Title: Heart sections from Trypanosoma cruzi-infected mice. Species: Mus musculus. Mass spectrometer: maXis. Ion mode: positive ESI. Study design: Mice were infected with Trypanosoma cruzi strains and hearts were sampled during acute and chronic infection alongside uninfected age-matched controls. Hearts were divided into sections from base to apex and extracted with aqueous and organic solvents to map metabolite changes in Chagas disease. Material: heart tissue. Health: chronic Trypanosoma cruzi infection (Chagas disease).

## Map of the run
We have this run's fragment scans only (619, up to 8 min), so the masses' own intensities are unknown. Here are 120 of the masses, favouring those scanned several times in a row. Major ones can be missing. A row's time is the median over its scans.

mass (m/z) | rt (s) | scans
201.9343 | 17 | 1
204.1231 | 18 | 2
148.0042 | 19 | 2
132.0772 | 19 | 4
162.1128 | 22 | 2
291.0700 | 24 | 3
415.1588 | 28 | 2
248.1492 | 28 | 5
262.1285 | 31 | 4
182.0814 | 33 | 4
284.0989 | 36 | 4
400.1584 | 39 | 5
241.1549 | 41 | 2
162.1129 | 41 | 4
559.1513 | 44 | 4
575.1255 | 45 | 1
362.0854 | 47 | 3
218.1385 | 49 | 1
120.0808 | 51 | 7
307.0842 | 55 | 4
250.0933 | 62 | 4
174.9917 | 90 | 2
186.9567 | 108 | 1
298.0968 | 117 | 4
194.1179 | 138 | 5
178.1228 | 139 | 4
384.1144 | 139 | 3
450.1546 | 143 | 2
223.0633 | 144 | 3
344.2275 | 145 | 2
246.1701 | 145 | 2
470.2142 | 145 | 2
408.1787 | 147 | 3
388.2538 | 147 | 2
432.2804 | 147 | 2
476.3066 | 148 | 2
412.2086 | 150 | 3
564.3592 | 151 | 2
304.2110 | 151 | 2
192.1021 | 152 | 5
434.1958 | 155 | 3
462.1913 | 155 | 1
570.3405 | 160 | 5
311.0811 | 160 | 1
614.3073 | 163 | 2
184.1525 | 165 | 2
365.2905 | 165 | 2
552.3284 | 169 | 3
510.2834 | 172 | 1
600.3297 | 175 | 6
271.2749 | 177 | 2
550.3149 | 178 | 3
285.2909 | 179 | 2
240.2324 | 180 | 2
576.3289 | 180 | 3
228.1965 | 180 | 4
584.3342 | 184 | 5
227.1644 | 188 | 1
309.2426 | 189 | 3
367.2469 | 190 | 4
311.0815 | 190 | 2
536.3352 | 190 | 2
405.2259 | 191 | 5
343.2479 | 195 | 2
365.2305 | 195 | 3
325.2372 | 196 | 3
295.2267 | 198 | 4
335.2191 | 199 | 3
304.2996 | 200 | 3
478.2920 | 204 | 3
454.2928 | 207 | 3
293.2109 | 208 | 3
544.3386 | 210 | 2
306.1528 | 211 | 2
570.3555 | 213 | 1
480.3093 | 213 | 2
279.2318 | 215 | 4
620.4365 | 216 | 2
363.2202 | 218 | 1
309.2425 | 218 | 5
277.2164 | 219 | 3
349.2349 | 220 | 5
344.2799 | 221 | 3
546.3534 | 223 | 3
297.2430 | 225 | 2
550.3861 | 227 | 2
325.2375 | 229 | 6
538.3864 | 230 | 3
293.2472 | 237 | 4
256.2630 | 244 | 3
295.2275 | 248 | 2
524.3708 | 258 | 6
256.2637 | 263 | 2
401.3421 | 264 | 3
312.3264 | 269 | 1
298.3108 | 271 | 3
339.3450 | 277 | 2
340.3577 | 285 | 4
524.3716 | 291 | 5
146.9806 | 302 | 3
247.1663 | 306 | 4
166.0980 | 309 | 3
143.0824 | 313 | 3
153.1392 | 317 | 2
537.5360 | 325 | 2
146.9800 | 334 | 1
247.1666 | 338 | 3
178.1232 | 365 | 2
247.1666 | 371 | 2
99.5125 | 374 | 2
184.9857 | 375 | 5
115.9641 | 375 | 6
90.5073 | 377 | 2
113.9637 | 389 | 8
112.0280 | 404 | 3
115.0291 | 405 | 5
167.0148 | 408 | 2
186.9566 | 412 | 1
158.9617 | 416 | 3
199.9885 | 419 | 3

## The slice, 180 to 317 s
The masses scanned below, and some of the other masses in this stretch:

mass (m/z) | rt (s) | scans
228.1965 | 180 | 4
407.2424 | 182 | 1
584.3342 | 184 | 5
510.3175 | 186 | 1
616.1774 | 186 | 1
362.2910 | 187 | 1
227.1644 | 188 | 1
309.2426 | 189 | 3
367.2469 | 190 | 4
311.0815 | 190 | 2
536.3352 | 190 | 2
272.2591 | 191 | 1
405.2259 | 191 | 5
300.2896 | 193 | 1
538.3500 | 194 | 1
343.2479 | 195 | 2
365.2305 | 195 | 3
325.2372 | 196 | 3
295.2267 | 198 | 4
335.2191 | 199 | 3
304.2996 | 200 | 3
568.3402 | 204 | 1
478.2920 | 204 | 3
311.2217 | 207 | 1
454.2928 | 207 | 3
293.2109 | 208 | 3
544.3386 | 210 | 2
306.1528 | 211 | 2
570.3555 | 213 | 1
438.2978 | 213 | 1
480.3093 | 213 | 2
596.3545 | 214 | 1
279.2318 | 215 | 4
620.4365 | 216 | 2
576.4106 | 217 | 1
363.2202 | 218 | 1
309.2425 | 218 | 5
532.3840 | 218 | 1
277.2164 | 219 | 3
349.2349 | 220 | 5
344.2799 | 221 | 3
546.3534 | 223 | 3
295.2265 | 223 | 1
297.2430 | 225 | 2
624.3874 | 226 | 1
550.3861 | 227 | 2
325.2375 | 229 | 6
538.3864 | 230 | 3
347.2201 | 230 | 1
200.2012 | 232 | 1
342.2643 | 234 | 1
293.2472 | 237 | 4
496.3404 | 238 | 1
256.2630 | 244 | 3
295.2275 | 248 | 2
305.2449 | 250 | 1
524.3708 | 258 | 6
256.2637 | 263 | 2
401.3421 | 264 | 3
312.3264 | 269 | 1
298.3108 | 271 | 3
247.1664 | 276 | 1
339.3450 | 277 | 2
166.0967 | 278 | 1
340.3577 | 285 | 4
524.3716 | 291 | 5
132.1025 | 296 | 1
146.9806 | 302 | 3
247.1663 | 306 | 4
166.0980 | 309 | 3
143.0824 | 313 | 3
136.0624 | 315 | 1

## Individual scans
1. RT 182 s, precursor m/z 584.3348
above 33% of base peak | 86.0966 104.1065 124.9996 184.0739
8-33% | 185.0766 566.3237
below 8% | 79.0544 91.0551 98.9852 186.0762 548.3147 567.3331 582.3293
Losses from the precursor: H2O to 566.3237. Fragment formulas: 184.0739 C5H15NO4P+, 124.9996 C2H6O4P+, 86.0966 C5H12N+. Tentatively the lipid LPC 22:6;O (C30H50NO8P, [M+H]+).

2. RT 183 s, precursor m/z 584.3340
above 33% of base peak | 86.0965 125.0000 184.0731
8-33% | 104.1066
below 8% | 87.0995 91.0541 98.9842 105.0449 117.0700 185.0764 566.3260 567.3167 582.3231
Fragments: 566.3260 C30H49NO7P+, 184.0731 C5H15NO4P+, 125.0000 C2H6O4P+, 104.1066 C5H14NO+, 98.9842 H4O4P+, 86.0965 C5H12N+. Tentatively the lipid LPC 22:6;O (C30H50NO8P, [M+H]+).

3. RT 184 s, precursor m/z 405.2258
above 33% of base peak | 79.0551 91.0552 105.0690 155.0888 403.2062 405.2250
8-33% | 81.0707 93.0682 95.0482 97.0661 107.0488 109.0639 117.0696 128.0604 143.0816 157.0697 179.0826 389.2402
Assigned ions: 91.0552 C7H7+, 79.0551 C6H7+. Ion C23H33O6+, likely [M+H]+ of C23H32O6; structure open.

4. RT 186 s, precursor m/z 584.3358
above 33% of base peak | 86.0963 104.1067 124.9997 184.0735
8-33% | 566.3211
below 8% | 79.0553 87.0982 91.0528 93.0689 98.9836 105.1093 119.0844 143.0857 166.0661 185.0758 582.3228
Tentatively the lipid LPC 22:6;O (C30H50NO8P, [M+H]+).

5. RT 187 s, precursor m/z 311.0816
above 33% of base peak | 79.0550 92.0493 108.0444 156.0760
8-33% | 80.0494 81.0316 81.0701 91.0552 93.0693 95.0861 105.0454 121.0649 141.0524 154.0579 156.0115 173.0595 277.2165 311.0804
Fragments: 156.0760 C6H10N3O2+, 108.0444 C6H6NO+, 92.0493 C6H6N+. Likely Sulfadimethoxine, COc1cc(NS(=O)(=O)c2ccc(N)cc2)nc(OC)n1 (C12H14N4O4S, [M+H]+). Class: Benzene and substituted derivatives.
Possible structures for C12H14N4O4S [M+H]+ (probability):
Sulfadimethoxine, COc1cc(NS(=O)(=O)c2ccc(N)cc2)nc(OC)n1, p=0.83
sulphamoprine, COc1cc(OC)nc(NS(=O)(=O)c2ccc(N)cc2)n1, p=0.09
not listed, p=0.08

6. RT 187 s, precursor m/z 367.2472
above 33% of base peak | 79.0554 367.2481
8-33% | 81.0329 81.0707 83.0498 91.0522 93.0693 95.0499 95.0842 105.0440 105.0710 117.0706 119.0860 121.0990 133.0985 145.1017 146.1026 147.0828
Likely the lipid FA 18:1;O3 methyl ester (C19H36O5, [M+Na]+). This ion alone may not settle the call.

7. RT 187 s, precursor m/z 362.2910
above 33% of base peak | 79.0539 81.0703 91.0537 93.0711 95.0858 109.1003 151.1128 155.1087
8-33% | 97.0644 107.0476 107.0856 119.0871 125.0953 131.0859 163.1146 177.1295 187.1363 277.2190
Elutes with scan 6, and the two masses fit one molecule, C19H36O5, as [M+Na]+ there and [M+NH4]+ here. Fragments: 109.1003 C8H13+, 93.0711 C7H9+, 81.0703 C6H9+, 79.0539 C6H7+. Likely the lipid FA 18:1;O3 methyl ester (C19H36O5, [M+NH4]+).

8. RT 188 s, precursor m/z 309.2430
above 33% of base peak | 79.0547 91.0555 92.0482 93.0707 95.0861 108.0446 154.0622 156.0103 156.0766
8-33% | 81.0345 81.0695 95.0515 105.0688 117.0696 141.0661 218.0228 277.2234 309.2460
Fragments: 95.0861 C7H11+, 93.0707 C7H9+, 79.0547 C6H7+. Ion formula C19H33O3+; adduct and structure open.

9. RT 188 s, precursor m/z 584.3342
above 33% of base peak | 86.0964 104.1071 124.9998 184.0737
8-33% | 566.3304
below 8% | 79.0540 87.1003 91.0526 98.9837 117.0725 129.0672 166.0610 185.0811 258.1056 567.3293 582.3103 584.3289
Peaks explained: 184.0737 C5H15NO4P+, 124.9998 C2H6O4P+, 104.1071 C5H14NO+, 86.0964 C5H12N+. Tentatively the lipid LPC 22:6;O (C30H50NO8P, [M+H]+).

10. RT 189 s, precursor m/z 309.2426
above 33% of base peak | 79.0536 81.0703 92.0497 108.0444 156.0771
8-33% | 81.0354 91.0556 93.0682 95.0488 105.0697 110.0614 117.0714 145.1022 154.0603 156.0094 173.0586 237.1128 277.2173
Losses from the precursor: CH4O to 277.2173. Tentative composition C19H33O3+. This scan alone may not settle the call. Much of the strong signal is not assigned to this ion.

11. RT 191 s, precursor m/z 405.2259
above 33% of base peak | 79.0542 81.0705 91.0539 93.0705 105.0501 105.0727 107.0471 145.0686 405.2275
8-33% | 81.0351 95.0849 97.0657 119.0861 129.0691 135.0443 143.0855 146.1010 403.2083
Fragment formulas: 81.0705 C6H9+, 79.0542 C6H7+. Ion C23H33O6+, likely [M+H]+ of C23H32O6; structure open.
Possible structures for C23H32O6 [M+H]+ (probability):
O=C(O)CCCC1CCC2C(CC(O)C2C=CC(O)COc2ccccc2)OC1, p=0.32
COC(=O)CCCC=CCC1C(O)CC(O)C1C=CC(O)COc1ccccc1, p=0.09
not listed, p=0.59

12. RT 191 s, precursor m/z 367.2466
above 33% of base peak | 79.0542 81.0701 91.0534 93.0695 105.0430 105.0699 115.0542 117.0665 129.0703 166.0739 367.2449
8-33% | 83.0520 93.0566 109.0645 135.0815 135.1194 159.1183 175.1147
Tentatively the lipid FA 18:1;O3 methyl ester (C19H36O5, [M+Na]+). This ion alone may not settle the call.

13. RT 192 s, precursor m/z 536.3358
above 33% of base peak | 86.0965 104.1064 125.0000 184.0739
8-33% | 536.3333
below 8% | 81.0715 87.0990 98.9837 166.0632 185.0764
Fragment formulas: 184.0739 C5H15NO4P+, 125.0000 C2H6O4P+, 104.1064 C5H14NO+, 86.0965 C5H12N+. Ion C26H51NO8P+, likely [M+H]+ of C26H50NO8P; structure open.

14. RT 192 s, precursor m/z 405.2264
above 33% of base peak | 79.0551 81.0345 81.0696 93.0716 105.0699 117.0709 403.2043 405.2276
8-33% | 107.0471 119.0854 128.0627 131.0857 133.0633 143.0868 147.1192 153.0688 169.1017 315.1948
Fragments: 105.0699 C8H9+, 81.0696 C6H9+, 81.0345 C5H5O+, 79.0551 C6H7+. Tentative composition C23H33O6+.

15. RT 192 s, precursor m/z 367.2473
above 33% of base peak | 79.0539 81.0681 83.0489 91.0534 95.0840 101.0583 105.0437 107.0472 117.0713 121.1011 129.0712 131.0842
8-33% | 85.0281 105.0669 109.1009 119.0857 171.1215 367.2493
Fragment formulas: 91.0534 C7H7+, 79.0539 C6H7+. Ion formula C21H35O5+; adduct and structure open.

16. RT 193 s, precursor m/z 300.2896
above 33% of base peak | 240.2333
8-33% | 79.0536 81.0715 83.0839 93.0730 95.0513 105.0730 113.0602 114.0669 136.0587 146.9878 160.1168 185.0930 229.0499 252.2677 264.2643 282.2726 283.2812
Fragments: 252.2677 C17H34N+, 240.2333 C15H30NO+, 113.0602 C6H9O2+, 79.0536 C6H7+. Ion formula C18H38NO2+; adduct and structure open.

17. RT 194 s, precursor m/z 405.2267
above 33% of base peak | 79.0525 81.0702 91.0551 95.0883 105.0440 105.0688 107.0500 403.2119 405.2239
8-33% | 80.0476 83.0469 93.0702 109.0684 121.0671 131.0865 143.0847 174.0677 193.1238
Fragment formulas: 107.0500 C7H7O+, 91.0551 C7H7+. Ion C23H33O6+, likely [M+H]+ of C23H32O6; structure open.

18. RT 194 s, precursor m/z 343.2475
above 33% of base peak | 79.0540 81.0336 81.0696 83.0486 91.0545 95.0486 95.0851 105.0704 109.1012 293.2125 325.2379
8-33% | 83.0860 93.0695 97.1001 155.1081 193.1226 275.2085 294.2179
Assigned ions: 293.2125 C18H29O3+, 81.0696 C6H9+, 79.0540 C6H7+. Ion C19H35O5+, likely [M+H]+ of C19H34O5; structure open.

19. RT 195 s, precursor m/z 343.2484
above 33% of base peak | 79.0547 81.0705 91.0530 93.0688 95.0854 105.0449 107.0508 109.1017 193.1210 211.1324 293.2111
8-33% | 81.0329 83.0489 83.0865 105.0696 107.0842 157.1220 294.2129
Peaks explained: 293.2111 C18H29O3+, 109.1017 C8H13+, 81.0705 C6H9+, 79.0547 C6H7+. Ion C19H35O5+, likely [M+H]+ of C19H34O5; structure open.

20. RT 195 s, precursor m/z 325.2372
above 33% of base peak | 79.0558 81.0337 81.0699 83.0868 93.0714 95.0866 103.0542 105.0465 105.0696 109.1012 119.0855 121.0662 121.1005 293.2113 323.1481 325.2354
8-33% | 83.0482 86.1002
Elutes with scan 18, and together they fit one molecule, C19H34O5, as [M+H]+ there and [M+H-H2O]+ here. That would make the ion C19H33O4+.

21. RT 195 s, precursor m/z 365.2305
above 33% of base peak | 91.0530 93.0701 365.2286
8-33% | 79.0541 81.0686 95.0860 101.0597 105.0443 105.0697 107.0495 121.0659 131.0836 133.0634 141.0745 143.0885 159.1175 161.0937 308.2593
Comes out with scan 18, and the two masses fit one molecule, C19H34O5, as [M+H]+ there and [M+Na]+ here. So this ion is probably C19H34NaO5+.

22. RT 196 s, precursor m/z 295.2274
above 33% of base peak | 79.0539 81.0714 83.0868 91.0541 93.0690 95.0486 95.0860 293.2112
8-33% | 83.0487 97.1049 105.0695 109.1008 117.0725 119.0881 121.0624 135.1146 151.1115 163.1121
Fragment formulas: 91.0541 C7H7+, 79.0539 C6H7+. Ion C18H31O3+, likely [M+H]+ of C18H30O3; structure open.
Possible structures for C18H30O3 [M+H]+ (probability):
8-(5-hexylfuran-2-yl)octanoic acid, CCCCCCc1ccc(CCCCCCCC(=O)O)o1, p=0.07
colneleic acid, CCCCCC=CC=COC=CCCCCCCC(=O)O, p=0.03
not listed, p=0.90

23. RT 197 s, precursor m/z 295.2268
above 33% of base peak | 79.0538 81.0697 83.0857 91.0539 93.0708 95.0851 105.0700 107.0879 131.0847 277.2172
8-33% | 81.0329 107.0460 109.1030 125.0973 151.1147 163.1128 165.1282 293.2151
Losses from the precursor: H2O to 277.2172. Ion formula C18H31O3+; adduct and structure open. This scan alone may not settle the call.

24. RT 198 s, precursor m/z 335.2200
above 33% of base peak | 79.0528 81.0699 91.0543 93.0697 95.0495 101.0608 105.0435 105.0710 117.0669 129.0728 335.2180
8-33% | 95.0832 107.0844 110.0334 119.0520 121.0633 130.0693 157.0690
Low-mass fragments fit 105.0710 C8H9+, 101.0608 C5H9O2+, 93.0697 C7H9+, 91.0543 C7H7+, 81.0699 C6H9+. Possible markers: 91.0543 (benzyl or tropylium).

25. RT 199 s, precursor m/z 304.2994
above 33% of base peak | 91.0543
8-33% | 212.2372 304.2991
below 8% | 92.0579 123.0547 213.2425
Assigned product ions: 212.2372 C14H30N+, 91.0543 C7H7+. Benzododecinium, CCCCCCCCCCCC[N+](C)(C)Cc1ccccc1 or a close isomer (C21H38N, [M]+).

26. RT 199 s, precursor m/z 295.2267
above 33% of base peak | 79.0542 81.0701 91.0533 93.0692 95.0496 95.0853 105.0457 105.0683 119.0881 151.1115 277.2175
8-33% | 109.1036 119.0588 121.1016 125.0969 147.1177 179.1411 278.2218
Losses from the precursor: H2O to 277.2175. Ion formula C18H31O3+; adduct and structure open. This scan alone may not settle the call.

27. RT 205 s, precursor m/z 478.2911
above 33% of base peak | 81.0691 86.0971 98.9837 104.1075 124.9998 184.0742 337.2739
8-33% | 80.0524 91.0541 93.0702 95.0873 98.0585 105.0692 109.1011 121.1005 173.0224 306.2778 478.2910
Fragments: 337.2739 C21H37O3+, 86.0971 C5H12N+, 81.0691 C6H9+. Ion formula C23H45NO7P+; adduct and structure open. Class: Glycerophospholipids.

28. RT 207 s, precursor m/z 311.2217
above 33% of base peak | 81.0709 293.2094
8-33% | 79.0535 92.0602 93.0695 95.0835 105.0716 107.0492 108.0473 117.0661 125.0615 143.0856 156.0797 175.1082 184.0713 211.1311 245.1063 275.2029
Fragments: 293.2094 C18H29O3+, 81.0709 C6H9+. Ion formula C18H31O4+; adduct and structure open.

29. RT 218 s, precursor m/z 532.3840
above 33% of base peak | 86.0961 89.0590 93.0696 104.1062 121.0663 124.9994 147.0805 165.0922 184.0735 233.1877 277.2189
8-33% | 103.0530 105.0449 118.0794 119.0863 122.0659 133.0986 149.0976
Low-mass fragments fit 119.0863 C9H11+, 104.1062 C5H14NO+, 93.0696 C7H9+, 89.0590 C4H9O2+, 86.0961 C5H12N+. Possible markers: 104.1062 (choline), 89.0590 (polyethylene glycol unit).

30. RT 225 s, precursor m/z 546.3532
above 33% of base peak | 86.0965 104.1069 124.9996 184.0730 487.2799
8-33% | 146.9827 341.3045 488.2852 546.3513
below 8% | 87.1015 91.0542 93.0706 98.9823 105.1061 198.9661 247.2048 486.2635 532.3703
Fragment formulas: 104.1069 C5H14NO+, 86.0965 C5H12N+. Ion formula C26H54NNaO7P+; adduct and structure open.

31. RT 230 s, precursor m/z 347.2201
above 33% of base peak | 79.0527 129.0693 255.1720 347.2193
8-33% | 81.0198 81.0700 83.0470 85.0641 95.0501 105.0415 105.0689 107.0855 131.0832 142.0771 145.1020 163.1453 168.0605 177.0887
Ion formula C19H32NaO4+; adduct and structure open. This ion alone may not settle the call.

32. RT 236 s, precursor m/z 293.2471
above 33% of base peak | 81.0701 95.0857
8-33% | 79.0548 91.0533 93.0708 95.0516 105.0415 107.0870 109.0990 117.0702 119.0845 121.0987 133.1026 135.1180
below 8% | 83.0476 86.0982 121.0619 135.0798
Assigned product ions: 95.0857 C7H11+, 93.0708 C7H9+, 81.0701 C6H9+, 79.0548 C6H7+. Ion formula C19H33O2+; adduct and structure open.

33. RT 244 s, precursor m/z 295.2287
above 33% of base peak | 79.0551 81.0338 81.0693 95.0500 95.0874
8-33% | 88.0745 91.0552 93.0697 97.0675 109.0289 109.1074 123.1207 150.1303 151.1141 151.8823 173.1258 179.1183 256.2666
Peaks explained: 81.0693 C6H9+, 79.0551 C6H7+. Tentative composition C18H31O3+. Much of the strong signal is not assigned to this ion.

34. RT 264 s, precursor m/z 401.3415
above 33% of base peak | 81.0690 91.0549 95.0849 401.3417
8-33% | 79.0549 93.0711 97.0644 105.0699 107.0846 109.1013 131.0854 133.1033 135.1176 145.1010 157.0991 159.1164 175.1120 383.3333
Fragments: 95.0849 C7H11+, 91.0549 C7H7+, 81.0690 C6H9+. Ion C27H45O2+, likely [M+H]+ of C27H44O2; structure open.
Possible structures for C27H44O2 [M+H]+ (probability):
alfacalcidol, C=C1C(=CC=C2CCCC3(C)C2CCC3C(C)CCCC(C)C)CC(O)CC1O, p=0.41
7-Oxocholesterol, CC(C)CCCC(C)C1CCC2C3C(=O)C=C4CC(O)CCC4(C)C3CCC12C, p=0.11
CC(C)CCCC(C)C1CCC2C3CC(O)C4=CC(=O)CCC4(C)C3CCC12C, p=0.09
C=C1CC(O)C(O)CC1=CC=C1CCCC2(C)C1CCC2C(C)CCCC(C)C, p=0.05
Calcidiol, C=C1CCC(O)CC1=CC=C1CCCC2(C)C1CCC2C(C)CCCC(C)(C)O, p=0.03
not listed, p=0.31

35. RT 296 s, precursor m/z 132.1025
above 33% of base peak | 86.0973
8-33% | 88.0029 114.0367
Ion C6H14NO2+, likely [M+H]+ of C6H13NO2; structure open.
Possible structures for C6H13NO2 [M+H]+ (probability):
Isoleucine, CCC(C)C(N)C(=O)O, p=0.27
Leucine, CC(C)CC(N)C(=O)O, p=0.05
not listed, p=0.68

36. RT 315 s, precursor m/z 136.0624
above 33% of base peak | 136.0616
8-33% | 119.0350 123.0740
Losses from the precursor: NH3 to 119.0350. Tentative composition C5H6N5+. This scan alone may not settle the call.

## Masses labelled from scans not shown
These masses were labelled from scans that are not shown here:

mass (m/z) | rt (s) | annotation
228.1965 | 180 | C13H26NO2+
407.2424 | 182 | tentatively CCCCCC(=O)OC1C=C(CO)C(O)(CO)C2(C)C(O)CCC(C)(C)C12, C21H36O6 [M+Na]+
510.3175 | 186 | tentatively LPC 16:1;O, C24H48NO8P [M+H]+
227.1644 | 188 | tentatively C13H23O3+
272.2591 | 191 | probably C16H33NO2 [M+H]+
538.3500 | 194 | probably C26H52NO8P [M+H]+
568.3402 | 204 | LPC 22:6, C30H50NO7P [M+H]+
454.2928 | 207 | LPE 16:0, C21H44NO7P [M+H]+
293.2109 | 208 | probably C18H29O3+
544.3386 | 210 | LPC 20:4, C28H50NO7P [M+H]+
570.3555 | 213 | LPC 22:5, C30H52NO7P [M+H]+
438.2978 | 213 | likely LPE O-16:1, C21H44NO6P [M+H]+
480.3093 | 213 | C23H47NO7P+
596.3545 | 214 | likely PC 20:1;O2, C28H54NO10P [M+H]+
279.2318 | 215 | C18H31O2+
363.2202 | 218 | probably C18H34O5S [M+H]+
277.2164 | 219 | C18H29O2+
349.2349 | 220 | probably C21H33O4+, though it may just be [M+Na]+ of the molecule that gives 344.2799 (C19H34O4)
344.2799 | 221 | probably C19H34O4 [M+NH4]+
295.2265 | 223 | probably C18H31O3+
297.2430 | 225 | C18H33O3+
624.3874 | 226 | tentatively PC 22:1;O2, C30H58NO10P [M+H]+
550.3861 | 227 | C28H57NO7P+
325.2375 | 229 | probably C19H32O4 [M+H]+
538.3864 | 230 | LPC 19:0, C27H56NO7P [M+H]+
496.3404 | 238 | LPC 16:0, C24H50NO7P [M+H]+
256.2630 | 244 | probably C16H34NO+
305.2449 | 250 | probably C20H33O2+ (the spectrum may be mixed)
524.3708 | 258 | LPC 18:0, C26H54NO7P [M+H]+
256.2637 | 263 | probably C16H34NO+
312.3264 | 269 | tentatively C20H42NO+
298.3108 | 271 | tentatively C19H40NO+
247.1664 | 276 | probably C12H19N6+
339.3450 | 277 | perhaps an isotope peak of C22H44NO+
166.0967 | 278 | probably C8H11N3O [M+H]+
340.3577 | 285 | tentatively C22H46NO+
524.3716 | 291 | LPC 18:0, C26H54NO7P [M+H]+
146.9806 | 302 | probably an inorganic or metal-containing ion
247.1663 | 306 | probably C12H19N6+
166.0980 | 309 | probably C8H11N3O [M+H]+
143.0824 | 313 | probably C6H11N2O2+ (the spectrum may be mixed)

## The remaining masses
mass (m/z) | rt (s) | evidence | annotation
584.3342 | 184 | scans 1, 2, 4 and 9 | tentatively LPC 22:6;O, C30H50NO8P [M+H]+
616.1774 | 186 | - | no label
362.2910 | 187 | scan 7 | likely FA 18:1;O3 methyl ester, C19H36O5 [M+NH4]+
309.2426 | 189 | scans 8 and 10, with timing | probably [M+H-2H2O]+ of the molecule that gives 362.2910 (likely FA 18:1;O3 methyl ester)
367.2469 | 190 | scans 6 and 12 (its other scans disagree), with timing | probably [M+Na]+ of the molecule that gives 362.2910 (likely FA 18:1;O3 methyl ester)
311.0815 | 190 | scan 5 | likely Sulfadimethoxine, C12H14N4O4S [M+H]+, often an added standard
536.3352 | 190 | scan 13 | probably C26H50NO8P [M+H]+
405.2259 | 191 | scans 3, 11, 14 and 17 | probably C23H32O6 [M+H]+
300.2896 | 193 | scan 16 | C18H38NO2+
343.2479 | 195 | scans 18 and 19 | probably C19H34O5 [M+H]+
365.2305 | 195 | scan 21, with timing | probably [M+Na]+ of the molecule that gives 343.2479 (C19H34O5)
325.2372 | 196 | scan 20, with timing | probably [M+H-H2O]+ of the molecule that gives 343.2479 (C19H34O5)
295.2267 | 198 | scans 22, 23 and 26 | probably C18H30O3 [M+H]+
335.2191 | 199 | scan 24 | no label
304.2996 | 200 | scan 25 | Benzododecinium or an isomer, C21H38N [M]+, usually a lab contaminant
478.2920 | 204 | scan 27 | C23H45NO7P+
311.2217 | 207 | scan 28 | C18H31O4+
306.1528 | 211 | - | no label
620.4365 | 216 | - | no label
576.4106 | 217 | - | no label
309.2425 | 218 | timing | probably [M+H-H2O]+ of the molecule that gives 344.2799 (C19H34O4)
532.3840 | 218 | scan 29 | no label
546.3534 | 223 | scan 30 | C26H54NNaO7P+
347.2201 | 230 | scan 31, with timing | probably [M+Na]+ of the molecule that gives 325.2375 (C19H32O4)
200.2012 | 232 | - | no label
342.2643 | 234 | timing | probably [M+NH4]+ of the molecule that gives 325.2375 (C19H32O4)
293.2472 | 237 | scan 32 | C19H33O2+
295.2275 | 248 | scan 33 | tentatively C18H31O3+ (the spectrum may be mixed)
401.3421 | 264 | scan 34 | probably C27H44O2 [M+H]+
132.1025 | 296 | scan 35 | probably C6H13NO2 [M+H]+
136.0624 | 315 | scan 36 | tentatively C5H6N5+

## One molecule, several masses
- At 187 s, 3 masses probably come from one molecule, likely FA 18:1;O3 methyl ester (C19H36O5): 362.2910 [M+NH4]+, 367.2469 [M+Na]+ and 309.2426 [M+H-2H2O]+.
- At 195 s, 3 masses probably come from one molecule, C19H34O5: 343.2479 [M+H]+, 365.2305 [M+Na]+ and 325.2372 [M+H-H2O]+.
- At 221 s, 2 masses probably come from one molecule, C19H34O4: 344.2799 [M+NH4]+ and 309.2425 [M+H-H2O]+.
- At 229 s, 3 masses probably come from one molecule, C19H32O4: 325.2375 [M+H]+, 347.2201 [M+Na]+ and 342.2643 [M+NH4]+.